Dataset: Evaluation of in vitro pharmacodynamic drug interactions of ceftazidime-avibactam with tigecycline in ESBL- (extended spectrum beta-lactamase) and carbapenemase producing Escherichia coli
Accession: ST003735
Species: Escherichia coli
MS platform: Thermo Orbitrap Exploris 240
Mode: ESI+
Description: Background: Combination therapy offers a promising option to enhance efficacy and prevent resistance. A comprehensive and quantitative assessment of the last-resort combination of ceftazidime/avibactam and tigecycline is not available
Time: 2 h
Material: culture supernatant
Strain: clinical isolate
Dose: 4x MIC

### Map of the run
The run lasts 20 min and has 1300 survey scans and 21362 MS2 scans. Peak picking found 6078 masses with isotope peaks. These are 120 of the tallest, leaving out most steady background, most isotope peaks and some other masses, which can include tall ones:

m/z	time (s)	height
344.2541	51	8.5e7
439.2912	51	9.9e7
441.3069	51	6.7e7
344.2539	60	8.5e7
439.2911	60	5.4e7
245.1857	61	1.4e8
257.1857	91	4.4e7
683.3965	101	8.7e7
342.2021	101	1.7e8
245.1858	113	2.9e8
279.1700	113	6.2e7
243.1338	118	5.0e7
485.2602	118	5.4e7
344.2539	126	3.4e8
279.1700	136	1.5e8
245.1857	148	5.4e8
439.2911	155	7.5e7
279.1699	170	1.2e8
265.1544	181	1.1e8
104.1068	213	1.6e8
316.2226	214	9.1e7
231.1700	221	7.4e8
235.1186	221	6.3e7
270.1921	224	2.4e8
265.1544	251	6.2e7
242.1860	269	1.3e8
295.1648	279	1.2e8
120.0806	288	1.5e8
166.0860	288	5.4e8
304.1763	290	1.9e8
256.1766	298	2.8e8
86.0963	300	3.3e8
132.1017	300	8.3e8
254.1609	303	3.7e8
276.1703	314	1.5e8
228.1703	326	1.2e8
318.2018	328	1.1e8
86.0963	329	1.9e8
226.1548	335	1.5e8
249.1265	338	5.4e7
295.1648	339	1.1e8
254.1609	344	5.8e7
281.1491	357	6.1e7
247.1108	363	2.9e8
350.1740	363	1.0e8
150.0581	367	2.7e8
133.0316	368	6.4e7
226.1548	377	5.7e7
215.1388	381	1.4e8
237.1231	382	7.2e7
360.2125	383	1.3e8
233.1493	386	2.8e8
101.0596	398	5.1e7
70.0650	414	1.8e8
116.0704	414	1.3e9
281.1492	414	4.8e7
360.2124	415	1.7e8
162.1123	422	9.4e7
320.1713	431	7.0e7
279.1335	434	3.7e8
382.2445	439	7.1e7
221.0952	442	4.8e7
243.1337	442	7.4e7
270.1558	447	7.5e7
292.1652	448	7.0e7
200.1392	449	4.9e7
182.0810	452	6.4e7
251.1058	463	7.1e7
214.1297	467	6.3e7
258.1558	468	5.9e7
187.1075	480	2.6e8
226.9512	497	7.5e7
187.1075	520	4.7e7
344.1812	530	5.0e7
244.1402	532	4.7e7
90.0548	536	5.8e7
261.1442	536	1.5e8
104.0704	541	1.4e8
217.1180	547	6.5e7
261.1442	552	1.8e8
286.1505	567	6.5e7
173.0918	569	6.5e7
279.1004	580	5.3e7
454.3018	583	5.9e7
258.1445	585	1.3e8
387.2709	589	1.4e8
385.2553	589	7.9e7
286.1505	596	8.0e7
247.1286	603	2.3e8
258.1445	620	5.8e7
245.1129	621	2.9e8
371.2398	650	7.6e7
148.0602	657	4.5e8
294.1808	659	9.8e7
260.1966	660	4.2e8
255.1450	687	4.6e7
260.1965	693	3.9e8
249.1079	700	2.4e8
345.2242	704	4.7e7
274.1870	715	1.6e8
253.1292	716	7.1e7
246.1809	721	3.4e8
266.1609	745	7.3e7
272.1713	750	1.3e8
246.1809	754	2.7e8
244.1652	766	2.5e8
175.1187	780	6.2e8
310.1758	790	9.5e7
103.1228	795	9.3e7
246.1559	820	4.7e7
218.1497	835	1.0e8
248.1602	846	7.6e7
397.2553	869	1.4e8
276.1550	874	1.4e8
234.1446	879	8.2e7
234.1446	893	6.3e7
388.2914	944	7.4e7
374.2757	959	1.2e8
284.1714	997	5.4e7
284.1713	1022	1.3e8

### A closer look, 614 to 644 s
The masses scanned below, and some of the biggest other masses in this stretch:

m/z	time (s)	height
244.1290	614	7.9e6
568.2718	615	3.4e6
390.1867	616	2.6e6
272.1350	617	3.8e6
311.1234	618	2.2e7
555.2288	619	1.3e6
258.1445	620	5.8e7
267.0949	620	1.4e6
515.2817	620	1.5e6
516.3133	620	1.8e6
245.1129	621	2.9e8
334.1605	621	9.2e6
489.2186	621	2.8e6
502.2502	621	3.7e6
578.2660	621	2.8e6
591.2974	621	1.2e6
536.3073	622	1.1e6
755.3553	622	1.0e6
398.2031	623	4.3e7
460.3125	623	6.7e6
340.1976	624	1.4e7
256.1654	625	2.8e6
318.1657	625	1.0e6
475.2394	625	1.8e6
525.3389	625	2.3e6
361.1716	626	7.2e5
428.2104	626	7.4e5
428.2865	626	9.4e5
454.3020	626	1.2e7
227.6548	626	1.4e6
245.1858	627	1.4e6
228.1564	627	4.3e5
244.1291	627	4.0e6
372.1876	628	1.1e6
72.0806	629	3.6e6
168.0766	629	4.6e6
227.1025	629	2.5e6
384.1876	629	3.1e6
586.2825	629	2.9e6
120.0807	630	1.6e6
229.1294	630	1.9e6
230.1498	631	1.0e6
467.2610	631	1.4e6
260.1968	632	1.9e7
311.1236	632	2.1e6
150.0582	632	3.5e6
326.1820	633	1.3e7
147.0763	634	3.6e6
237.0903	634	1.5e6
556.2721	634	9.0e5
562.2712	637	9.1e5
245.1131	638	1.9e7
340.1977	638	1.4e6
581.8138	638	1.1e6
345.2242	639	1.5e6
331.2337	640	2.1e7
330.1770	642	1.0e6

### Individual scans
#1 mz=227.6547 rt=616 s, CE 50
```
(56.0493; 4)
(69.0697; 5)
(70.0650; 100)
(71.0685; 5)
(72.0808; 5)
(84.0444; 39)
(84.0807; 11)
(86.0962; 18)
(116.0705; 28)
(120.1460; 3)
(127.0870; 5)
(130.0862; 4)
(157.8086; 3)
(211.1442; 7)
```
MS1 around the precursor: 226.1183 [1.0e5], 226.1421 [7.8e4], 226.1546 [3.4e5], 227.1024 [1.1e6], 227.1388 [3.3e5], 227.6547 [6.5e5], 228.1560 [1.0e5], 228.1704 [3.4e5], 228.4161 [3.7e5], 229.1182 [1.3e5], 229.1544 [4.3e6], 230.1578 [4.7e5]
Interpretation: No annotation.

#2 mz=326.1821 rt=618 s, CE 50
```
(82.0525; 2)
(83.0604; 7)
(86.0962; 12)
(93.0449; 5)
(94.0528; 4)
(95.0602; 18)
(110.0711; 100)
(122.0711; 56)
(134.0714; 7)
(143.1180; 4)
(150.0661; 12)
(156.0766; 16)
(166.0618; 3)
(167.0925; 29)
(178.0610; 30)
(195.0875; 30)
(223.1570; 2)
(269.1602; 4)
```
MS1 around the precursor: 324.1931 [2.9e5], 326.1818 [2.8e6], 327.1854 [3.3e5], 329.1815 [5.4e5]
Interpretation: Ion C14H24N5O4+, likely [M+H]+ of C14H23N5O4; structure open. Class: Polypeptides.
Peaks:
- 83.0604 = C4H7N2+
- 86.0962 = C5H12N+
- 93.0449 = C5H5N2+
- 95.0602 = C5H7N2+
- 110.0711 = C5H8N3+
- 122.0711 = C6H8N3+
- 134.0714 = C7H8N3+
- 143.1180 = C7H15N2O+
- 150.0661 = C7H8N3O+
- 156.0766 = C6H10N3O2+
- 167.0925 = C7H11N4O+
- 178.0610 = C8H8N3O2+
- 195.0875 = C8H11N4O2+
Candidates for C14H23N5O4 [M+H]+, with the chance of each:
- 0.11 CC(C)CC(NC(=O)C(Cc1cnc[nH]1)NC(=O)CN)C(=O)O
- 0.07 CCC(C)C(NC(=O)C(Cc1cnc[nH]1)NC(=O)CN)C(=O)O
- 0.82 none of these

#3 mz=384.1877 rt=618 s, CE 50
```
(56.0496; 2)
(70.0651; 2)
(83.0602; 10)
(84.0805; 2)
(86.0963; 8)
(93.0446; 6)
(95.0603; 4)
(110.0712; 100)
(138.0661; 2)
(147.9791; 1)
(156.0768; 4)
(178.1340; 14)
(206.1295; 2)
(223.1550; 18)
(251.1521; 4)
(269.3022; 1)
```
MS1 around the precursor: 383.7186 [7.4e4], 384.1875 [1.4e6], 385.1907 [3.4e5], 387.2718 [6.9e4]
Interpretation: Tentatively CC(C)CC(NC(=O)C(N)Cc1cnc[nH]1)C(=O)NC(CC(=O)O)C(=O)O or a related isomer (C16H25N5O6, [M+H]+). Class: Polypeptides.
Peaks:
- 83.0602 = C4H7N2+
- 86.0963 = C5H12N+
- 93.0446 = C5H5N2+
- 110.0712 = C5H8N3+
- 156.0768 = C6H10N3O2+
- 178.1340 = C10H16N3+
- 223.1550 = C11H19N4O+
Candidates for C16H25N5O6 [M+H]+, with the chance of each:
- 0.11 CC(C)CC(NC(=O)C(N)Cc1cnc[nH]1)C(=O)NC(CC(=O)O)C(=O)O
- 0.06 CCC(C)C(NC(=O)C(N)Cc1cnc[nH]1)C(=O)NC(CC(=O)O)C(=O)O
- 0.83 none of these

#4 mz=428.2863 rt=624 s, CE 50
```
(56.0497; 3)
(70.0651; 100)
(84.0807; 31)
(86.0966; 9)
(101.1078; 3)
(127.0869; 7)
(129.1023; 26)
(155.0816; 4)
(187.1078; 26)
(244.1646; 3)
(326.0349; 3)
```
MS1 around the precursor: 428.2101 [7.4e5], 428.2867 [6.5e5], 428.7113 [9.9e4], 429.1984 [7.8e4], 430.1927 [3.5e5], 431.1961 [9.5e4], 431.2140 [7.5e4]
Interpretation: Ion C20H38N5O5+, likely [M+H]+ of C20H37N5O5; structure open. Class: Polypeptides.
Peaks:
- 70.0651 = C4H8N+
- 84.0807 = C5H10N+
- 86.0966 = C5H12N+
- 127.0869 = C6H11N2O+
- 129.1023 = C6H13N2O+
- 187.1078 = C8H15N2O3+

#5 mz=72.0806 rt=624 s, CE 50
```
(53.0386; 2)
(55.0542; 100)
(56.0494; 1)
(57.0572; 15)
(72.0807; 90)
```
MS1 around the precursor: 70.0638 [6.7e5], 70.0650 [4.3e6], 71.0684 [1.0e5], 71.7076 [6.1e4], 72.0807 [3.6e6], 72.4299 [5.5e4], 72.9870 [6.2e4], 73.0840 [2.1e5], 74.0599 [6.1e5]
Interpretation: The ion is C4H10N+. Possibly formed in the source.
Peaks:
- 55.0542 = C4H7+
- 72.0807 = C4H10N+ precursor

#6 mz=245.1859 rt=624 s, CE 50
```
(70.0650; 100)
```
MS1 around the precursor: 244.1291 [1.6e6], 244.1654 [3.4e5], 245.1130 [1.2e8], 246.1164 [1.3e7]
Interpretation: Ion C12H25N2O3+, likely [M+H]+ of C12H24N2O3; structure open. Class: Carboxylic acids and derivatives. This scan alone may not settle the call. The spectrum may be mixed.
Peaks:
- 70.0650 = C4H8N+

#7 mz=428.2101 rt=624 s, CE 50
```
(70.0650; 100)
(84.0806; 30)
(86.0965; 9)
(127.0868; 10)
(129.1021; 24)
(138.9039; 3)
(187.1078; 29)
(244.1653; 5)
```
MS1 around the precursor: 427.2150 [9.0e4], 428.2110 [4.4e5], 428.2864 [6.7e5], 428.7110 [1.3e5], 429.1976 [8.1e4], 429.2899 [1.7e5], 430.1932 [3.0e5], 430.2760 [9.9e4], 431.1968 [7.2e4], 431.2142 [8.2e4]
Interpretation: Low-mass fragments fit 129.1021 C6H13N2O+, 127.0868 C6H11N2O+, 86.0965 C5H12N+, 84.0806 C5H10N+, 70.0650 C4H8N+. Commonly read as 84.0806 (lysine or pipecolate immonium), 70.0650 (proline immonium), though other structures fit. The spectrum may be mixed.

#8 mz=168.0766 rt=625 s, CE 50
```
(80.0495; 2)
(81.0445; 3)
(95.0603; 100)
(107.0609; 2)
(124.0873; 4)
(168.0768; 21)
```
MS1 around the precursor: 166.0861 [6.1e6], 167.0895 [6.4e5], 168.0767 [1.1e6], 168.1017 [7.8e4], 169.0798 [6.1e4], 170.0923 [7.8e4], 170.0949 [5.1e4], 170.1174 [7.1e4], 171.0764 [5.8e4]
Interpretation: [M+H]+ of C7H9N3O2, probably Spinacine, O=C(O)C1Cc2[nH]cnc2CN1. Class: Carboxylic acids and derivatives.
Peaks:
- 95.0603 = C5H7N2+
- 168.0768 = C7H10N3O2+ precursor
Candidates for C7H9N3O2 [M+H]+, with the chance of each:
- 0.86 Spinacine, O=C(O)C1Cc2[nH]cnc2CN1
- 0.14 none of these

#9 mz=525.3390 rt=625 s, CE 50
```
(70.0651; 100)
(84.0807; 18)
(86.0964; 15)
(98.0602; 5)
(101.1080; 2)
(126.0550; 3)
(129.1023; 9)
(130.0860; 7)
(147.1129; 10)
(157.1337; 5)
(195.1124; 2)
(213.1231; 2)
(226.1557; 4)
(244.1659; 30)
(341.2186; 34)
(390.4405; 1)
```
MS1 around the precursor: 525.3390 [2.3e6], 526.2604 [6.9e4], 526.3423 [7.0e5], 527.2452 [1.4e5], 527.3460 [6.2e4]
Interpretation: Ion C25H45N6O6+, likely [M+H]+ of C25H44N6O6; structure open. Class: Polypeptides.
Peaks:
- 70.0651 = C4H8N+
- 84.0807 = C5H10N+
- 86.0964 = C5H12N+
- 98.0602 = C5H8NO+
- 129.1023 = C6H13N2O+
- 130.0860 = C6H12NO2+
- 147.1129 = C6H15N2O2+
- 157.1337 = C8H17N2O+
- 226.1557 = C11H20N3O2+
- 244.1659 = C11H22N3O3+
- 341.2186 = C16H29N4O4+
Candidates for C25H44N6O6 [M+H]+, with the chance of each:
- 0.15 CCC(C)C(NC(=O)C(C)N)C(=O)N1CCCC1C(=O)N1CCCC1C(=O)NC(CCCCN)C(=O)O (in silico)
- 0.09 CC(C)CC(NC(=O)C(C)N)C(=O)N1CCCC1C(=O)N1CCCC1C(=O)NC(CCCCN)C(=O)O (in silico)
- 0.76 none of these

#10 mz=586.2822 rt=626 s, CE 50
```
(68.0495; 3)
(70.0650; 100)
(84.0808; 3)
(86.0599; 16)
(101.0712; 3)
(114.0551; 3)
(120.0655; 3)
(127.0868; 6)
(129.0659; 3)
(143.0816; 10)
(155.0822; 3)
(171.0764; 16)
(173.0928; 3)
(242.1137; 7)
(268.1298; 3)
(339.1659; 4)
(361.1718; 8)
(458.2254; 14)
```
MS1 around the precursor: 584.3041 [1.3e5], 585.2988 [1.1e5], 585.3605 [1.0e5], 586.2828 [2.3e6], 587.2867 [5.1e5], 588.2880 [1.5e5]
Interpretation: Ion C24H40N7O10+, likely [M+H]+ of C24H39N7O10; structure open. Class: Polypeptides.
Peaks:
- 70.0650 = C4H8N+
- 86.0599 = C4H8NO+
- 127.0868 = C6H11N2O+
- 143.0816 = C6H11N2O2+
- 171.0764 = C7H11N2O3+
- 242.1137 = C10H16N3O4+
- 361.1718 = C14H25N4O7+

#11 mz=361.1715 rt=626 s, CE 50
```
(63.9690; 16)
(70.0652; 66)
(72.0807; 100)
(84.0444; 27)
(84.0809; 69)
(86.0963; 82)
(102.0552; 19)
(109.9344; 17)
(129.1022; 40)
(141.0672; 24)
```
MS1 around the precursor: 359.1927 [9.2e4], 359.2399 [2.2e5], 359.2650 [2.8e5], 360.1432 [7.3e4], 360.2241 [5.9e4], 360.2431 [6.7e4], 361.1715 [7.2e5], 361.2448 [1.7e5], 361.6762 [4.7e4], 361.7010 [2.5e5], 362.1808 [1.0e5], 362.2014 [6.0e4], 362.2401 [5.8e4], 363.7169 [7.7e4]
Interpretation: Ion formula probably C14H25N4O7+. This spectrum alone may not be enough to confirm it.
Peaks:
- 70.0652 = C4H8N+
- 72.0807 = C4H10N+
- 84.0444 = C4H6NO+
- 84.0809 = C5H10N+
- 86.0963 = C5H12N+
- 102.0552 = C4H8NO2+
- 129.1022 = C6H13N2O+

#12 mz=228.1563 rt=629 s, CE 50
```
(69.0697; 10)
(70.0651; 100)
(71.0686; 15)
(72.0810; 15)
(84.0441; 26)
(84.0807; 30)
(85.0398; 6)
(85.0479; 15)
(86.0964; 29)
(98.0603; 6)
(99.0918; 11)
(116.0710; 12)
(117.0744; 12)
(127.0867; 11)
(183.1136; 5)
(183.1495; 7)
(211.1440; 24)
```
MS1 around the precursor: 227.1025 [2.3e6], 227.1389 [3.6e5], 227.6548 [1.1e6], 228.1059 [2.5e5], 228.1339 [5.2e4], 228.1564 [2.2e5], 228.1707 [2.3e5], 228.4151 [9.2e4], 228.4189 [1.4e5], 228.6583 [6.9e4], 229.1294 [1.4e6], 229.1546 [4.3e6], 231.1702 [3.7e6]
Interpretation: Low-mass fragments fit 86.0964 C5H12N+, 72.0810 C4H10N+. Commonly read as 86.0964 (leucine or isoleucine immonium), though other structures fit. The spectrum may be mixed.

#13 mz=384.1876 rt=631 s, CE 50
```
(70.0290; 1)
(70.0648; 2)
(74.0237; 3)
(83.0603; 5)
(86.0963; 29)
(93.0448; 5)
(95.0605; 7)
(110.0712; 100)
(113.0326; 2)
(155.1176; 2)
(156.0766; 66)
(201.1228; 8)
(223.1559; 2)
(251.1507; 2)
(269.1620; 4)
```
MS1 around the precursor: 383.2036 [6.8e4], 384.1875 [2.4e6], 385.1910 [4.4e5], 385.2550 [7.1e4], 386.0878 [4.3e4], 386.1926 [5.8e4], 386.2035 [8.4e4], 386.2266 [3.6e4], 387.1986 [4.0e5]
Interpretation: Tentatively CC(C)CC(NC(=O)C(N)Cc1cnc[nH]1)C(=O)NC(CC(=O)O)C(=O)O or a related isomer (C16H25N5O6, [M+H]+). Class: Polypeptides.
Peaks:
- 83.0603 = C4H7N2+
- 86.0963 = C5H12N+
- 93.0448 = C5H5N2+
- 95.0605 = C5H7N2+
- 110.0712 = C5H8N3+
- 156.0766 = C6H10N3O2+
- 201.1228 = C9H17N2O3+
Candidates for C16H25N5O6 [M+H]+, with the chance of each:
- 0.11 CC(C)CC(NC(=O)C(N)Cc1cnc[nH]1)C(=O)NC(CC(=O)O)C(=O)O
- 0.06 CCC(C)C(NC(=O)C(N)Cc1cnc[nH]1)C(=O)NC(CC(=O)O)C(=O)O
- 0.83 none of these

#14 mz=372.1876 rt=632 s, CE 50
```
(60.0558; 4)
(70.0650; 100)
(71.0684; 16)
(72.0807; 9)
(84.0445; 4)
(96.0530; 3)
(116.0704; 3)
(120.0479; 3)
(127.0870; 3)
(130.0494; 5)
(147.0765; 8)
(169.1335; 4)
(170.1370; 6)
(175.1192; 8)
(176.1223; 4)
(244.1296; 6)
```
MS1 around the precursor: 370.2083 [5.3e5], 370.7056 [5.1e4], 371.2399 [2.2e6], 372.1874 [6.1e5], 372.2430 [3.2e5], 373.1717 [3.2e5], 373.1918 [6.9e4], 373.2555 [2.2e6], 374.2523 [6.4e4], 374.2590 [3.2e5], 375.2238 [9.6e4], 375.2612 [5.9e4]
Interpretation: Ion C15H26N5O6+, likely [M+H]+ of C15H25N5O6; structure open. Class: Polypeptides.
Peaks:
- 70.0650 = C4H8N+
- 72.0807 = C4H10N+
- 130.0494 = C5H8NO3+
- 147.0765 = C5H11N2O3+
- 175.1192 = C6H15N4O2+
- 244.1296 = C10H18N3O4+
Candidates for C15H25N5O6 [M+H]+, with the chance of each:
- 0.20 CC(N)C(=O)NCC(=O)N1CCCC1C(=O)NC(CCC(N)=O)C(=O)O (in silico)
- 0.80 none of these

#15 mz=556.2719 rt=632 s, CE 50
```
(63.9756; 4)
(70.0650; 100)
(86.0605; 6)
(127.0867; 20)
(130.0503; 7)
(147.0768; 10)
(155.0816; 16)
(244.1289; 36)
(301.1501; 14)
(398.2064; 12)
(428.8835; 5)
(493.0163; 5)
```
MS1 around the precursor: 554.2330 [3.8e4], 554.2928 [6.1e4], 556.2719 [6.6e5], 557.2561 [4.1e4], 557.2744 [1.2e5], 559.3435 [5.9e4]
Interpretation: Ion C23H38N7O9+, likely [M+H]+ of C23H37N7O9; structure open. Class: Polypeptides.
Peaks:
- 70.0650 = C4H8N+
- 86.0605 = C4H8NO+
- 127.0867 = C6H11N2O+
- 130.0503 = C5H8NO3+
- 147.0768 = C5H11N2O3+
- 155.0816 = C7H11N2O2+
- 244.1289 = C10H18N3O4+
- 301.1501 = C12H21N4O5+
Candidates for C23H37N7O9 [M+H]+, with the chance of each:
- 0.11 CC(O)C(NC(=O)CN)C(=O)N1CCCC1C(=O)NCC(=O)N1CCCC1C(=O)NC(CCC(N)=O)C(=O)O
- 0.89 none of these

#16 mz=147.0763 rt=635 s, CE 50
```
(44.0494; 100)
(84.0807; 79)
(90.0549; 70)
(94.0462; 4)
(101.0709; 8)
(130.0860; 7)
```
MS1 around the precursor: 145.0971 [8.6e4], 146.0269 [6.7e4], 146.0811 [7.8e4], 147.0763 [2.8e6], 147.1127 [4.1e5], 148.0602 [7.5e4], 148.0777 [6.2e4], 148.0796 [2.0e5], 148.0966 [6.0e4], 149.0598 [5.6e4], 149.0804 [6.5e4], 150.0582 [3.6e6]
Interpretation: The ion is C5H11N2O3+. Class: Carboxylic acids and derivatives.
Peaks:
- 44.0494 = C2H6N+
- 90.0549 = C3H8NO2+
- 101.0709 = C4H9N2O+

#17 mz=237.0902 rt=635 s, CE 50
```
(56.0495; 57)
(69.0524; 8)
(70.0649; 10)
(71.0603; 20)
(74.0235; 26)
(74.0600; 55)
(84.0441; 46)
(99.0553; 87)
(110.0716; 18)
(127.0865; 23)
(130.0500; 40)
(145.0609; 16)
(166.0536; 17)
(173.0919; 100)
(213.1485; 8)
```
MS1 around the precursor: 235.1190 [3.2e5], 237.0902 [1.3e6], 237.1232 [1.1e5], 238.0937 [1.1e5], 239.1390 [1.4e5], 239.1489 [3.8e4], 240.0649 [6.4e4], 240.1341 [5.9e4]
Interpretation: Ion C8H17N2O4S+, likely [M+H]+ of C8H16N2O4S; structure open. Class: Carboxylic acids and derivatives.
Peaks:
- 56.0495 = C3H6N+
- 70.0649 = C4H8N+
- 71.0603 = C3H7N2+
- 74.0235 = C2H4NO2+
- 74.0600 = C3H8NO+
- 84.0441 = C4H6NO+
- 99.0553 = C4H7N2O+
- 127.0865 = C6H11N2O+
- 130.0500 = C5H8NO3+
- 145.0609 = C5H9N2O3+
- 166.0536 = C5H12NO3S+
- 173.0919 = C7H13N2O3+
Candidates for C8H16N2O4S [M+H]+, with the chance of each:
- 0.17 2-(2-aminopropanoylamino)-4-methylsulfinylbutanoic acid, CC(N)C(=O)NC(CCS(C)=O)C(=O)O
- 0.05 CC(NC(=O)C(N)CCS(C)=O)C(=O)O (in silico)
- 0.78 none of these

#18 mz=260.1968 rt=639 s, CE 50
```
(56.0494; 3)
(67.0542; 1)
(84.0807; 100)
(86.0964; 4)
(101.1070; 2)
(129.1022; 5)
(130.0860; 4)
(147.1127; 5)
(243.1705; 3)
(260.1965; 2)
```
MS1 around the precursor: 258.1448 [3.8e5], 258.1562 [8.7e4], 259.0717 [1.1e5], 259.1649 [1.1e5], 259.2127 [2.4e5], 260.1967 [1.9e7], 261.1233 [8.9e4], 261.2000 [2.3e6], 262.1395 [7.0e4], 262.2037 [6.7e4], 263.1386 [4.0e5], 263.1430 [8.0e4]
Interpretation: [M+H]+ of H-Lys-Leu-OH (C12H25N3O3); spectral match. C(CN)CCC(N)C(=O)NC(CC(C)C)C(=O)O No standard was run, so an isomer is possible. Class: Organic acids and derivatives / Carboxylic acids and derivatives.
Peaks:
- 56.0494 = C3H6N+
- 67.0542 = C5H7+
- 84.0807 = C5H10N+
- 86.0964 = C5H12N+
- 101.1070 = C5H13N2+
- 129.1022 = C6H13N2O+
- 130.0860 = C6H12NO2+
- 147.1127 = C6H15N2O2+
- 243.1705 = C12H23N2O3+
- 260.1965 = C12H26N3O3+ precursor

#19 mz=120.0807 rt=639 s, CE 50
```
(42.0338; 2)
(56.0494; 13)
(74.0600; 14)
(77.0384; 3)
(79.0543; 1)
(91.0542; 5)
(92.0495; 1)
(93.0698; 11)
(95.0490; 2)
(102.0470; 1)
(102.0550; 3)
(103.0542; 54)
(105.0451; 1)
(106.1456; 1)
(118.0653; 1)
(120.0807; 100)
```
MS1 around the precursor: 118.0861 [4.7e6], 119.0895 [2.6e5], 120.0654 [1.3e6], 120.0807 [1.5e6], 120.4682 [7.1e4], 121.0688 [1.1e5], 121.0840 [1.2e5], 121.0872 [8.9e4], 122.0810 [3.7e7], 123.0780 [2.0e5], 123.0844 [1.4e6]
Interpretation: The ion is C8H10N+. Possibly formed in the source.
Peaks:
- 42.0338 = C2H4N+
- 56.0494 = C3H6N+
- 77.0384 = C6H5+
- 91.0542 = C7H7+
- 93.0698 = C7H9+
- 103.0542 = C8H7+
- 120.0807 = C8H10N+ precursor

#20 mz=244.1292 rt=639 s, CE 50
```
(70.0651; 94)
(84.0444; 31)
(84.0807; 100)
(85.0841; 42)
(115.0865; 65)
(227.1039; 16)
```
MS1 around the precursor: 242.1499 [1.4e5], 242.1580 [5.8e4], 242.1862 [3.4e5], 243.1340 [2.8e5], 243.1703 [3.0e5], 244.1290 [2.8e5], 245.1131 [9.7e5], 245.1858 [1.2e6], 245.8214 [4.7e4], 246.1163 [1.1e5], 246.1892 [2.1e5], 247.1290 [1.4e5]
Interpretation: Ion formula probably C10H18N3O4+. Class: Carboxylic acids and derivatives.
Peaks:
- 70.0651 = C4H8N+
- 84.0444 = C4H6NO+
- 84.0807 = C5H10N+
- 115.0865 = C5H11N2O+

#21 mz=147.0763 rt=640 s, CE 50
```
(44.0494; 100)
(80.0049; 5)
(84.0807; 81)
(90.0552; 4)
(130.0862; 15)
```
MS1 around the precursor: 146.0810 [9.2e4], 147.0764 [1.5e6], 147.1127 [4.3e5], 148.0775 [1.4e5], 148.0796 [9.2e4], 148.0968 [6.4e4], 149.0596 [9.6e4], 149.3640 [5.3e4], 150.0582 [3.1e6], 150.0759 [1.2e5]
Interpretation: Ion C5H11N2O3+, likely [M+H]+ of C5H10N2O3; structure open. Class: Carboxylic acids and derivatives.
Peaks:
- 44.0494 = C2H6N+
- 90.0552 = C3H8NO2+
Candidates for C5H10N2O3 [M+H]+, with the chance of each:
- 0.24 Ala-gly, CC(N)C(=O)NCC(=O)O
- 0.04 Glycyl-Alanine, CC(NC(=O)CN)C(=O)O
- 0.72 none of these

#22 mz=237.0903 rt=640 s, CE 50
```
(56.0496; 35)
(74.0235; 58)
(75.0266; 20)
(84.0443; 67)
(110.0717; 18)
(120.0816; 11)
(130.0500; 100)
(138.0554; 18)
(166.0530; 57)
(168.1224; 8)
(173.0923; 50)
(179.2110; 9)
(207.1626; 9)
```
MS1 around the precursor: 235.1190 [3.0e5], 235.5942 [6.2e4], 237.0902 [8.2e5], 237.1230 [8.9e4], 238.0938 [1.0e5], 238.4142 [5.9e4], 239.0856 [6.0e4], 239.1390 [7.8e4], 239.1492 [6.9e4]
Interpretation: Ion C8H17N2O4S+, likely [M+H]+ of C8H16N2O4S; structure open. Class: Carboxylic acids and derivatives.
Peaks:
- 56.0496 = C3H6N+
- 74.0235 = C2H4NO2+
- 84.0443 = C4H6NO+
- 120.0816 = C8H10N+
- 130.0500 = C5H8NO3+
- 138.0554 = C7H8NO2+
- 166.0530 = C5H12NO3S+
- 173.0923 = C7H13N2O3+
Candidates for C8H16N2O4S [M+H]+, with the chance of each:
- 0.28 2-(2-aminopropanoylamino)-4-methylsulfinylbutanoic acid, CC(N)C(=O)NC(CCS(C)=O)C(=O)O
- 0.72 none of these

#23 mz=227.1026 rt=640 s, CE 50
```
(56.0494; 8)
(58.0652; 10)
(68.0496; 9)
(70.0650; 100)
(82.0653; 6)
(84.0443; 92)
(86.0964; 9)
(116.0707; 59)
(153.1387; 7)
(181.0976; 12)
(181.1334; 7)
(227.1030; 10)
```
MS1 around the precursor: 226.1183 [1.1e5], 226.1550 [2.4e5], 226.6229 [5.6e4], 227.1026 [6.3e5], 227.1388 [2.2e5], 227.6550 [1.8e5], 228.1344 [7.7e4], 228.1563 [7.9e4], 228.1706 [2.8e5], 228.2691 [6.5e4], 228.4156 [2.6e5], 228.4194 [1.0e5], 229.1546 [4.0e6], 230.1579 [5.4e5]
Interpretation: Neutral formula C10H14N2O4 ([M+H]+); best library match PyroGlu-Pro, SMILES O=C1CCC(C(=O)N2CCCC2C(=O)O)N1. Class: Organic acids and derivatives > Carboxylic acids and derivatives.
Peaks:
- 56.0494 = C3H6N+
- 70.0650 = C4H8N+ pyrrolinium (proline/pyrrolidine immonium)
- 84.0443 = C4H6NO+
- 116.0707 = C5H10NO2+
- 181.0976 = C9H13N2O2+
- 227.1030 = C10H15N2O4+ precursor

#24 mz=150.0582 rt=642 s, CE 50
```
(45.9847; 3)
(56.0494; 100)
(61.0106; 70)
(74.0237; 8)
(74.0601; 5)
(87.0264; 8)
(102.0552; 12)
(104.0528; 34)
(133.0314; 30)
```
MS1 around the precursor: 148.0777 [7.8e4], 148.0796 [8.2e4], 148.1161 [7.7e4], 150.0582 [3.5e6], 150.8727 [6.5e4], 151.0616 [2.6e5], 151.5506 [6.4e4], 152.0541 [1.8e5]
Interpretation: Putatively Methionine (C5H11NO2S, [M+H]+): CSCCC(N)C(=O)O Regioisomers cannot be ruled out by MS2. Class: Organic acids and derivatives / Carboxylic acids and derivatives.
Peaks:
- 56.0494 = C3H6N+
- 61.0106 = C2H5S+
- 74.0237 = C2H4NO2+
- 74.0601 = C3H8NO+
- 87.0264 = C4H7S+
- 102.0552 = C4H8NO2+
- 104.0528 = C4H10NS+
- 133.0314 = C5H9O2S+

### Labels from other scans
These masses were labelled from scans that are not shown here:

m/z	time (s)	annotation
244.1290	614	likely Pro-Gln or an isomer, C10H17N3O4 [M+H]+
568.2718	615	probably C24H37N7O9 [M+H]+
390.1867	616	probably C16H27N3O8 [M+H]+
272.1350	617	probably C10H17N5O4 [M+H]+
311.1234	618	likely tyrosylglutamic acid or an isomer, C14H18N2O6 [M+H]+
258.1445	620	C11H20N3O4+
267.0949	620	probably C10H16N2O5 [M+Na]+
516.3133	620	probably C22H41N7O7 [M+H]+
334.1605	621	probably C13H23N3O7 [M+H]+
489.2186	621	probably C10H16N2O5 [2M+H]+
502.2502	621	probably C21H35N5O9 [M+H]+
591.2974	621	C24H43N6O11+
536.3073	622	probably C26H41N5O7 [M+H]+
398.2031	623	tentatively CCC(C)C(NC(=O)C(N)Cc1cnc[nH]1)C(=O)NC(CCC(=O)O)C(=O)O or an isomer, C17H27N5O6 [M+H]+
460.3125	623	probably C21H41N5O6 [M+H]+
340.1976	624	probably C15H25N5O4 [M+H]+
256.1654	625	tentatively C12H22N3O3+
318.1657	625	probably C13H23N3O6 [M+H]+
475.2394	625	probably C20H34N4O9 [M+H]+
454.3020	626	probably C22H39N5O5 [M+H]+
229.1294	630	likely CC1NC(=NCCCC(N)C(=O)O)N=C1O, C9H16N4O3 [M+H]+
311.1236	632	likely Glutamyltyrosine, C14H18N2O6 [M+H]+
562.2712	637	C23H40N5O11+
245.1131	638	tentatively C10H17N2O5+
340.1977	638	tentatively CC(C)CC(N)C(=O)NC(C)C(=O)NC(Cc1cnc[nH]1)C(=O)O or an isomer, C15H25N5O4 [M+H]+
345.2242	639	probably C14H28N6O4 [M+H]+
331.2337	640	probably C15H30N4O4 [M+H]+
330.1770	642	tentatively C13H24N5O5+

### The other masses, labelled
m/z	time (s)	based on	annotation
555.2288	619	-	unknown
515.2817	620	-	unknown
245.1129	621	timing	probably [M+H]+ of the molecule that gives 267.0949 (C10H16N2O5)
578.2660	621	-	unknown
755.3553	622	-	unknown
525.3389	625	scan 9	probably C25H44N6O6 [M+H]+
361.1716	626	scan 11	tentatively C14H25N4O7+
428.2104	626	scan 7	unknown
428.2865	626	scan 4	probably C20H37N5O5 [M+H]+
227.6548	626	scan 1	unknown
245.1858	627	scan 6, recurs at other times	probably C12H24N2O3 [M+H]+ (the spectrum may be mixed) (perhaps background, or a peak's tail)
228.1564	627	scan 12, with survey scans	probably an isotope peak of 227.6548
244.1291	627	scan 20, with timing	probably [M+NH4]+ of the molecule that gives 227.1025 (putatively PyroGlu-Pro)
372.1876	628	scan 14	probably C15H25N5O6 [M+H]+
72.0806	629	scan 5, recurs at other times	C4H10N+ (perhaps background, or a peak's tail)
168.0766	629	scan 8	likely Spinacine, C7H9N3O2 [M+H]+
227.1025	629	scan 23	putatively PyroGlu-Pro, C10H14N2O4 [M+H]+
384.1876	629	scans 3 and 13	tentatively CC(C)CC(NC(=O)C(N)Cc1cnc[nH]1)C(=O)NC(CC(=O)O)C(=O)O or an isomer, C16H25N5O6 [M+H]+
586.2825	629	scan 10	probably C24H39N7O10 [M+H]+
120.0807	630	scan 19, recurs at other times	C8H10N+ (perhaps background, or a peak's tail)
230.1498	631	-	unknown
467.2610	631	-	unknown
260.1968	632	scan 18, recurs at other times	putatively H-Lys-Leu-OH or an isomer, C12H25N3O3 [M+H]+ (perhaps background, or a peak's tail)
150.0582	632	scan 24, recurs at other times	putatively Methionine, C5H11NO2S [M+H]+ (perhaps background, or a peak's tail)
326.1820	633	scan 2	probably C14H23N5O4 [M+H]+
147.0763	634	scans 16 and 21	probably C5H10N2O3 [M+H]+
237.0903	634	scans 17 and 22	probably C8H16N2O4S [M+H]+
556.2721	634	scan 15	probably C23H37N7O9 [M+H]+
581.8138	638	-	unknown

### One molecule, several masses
- At 620 s, 2 masses probably come from one molecule, C10H16N2O5: 267.0949 [M+Na]+ and 245.1129 [M+H]+.
- At 629 s, 2 masses probably come from one molecule, putatively PyroGlu-Pro (C10H14N2O4): 227.1025 [M+H]+ and 244.1291 [M+NH4]+.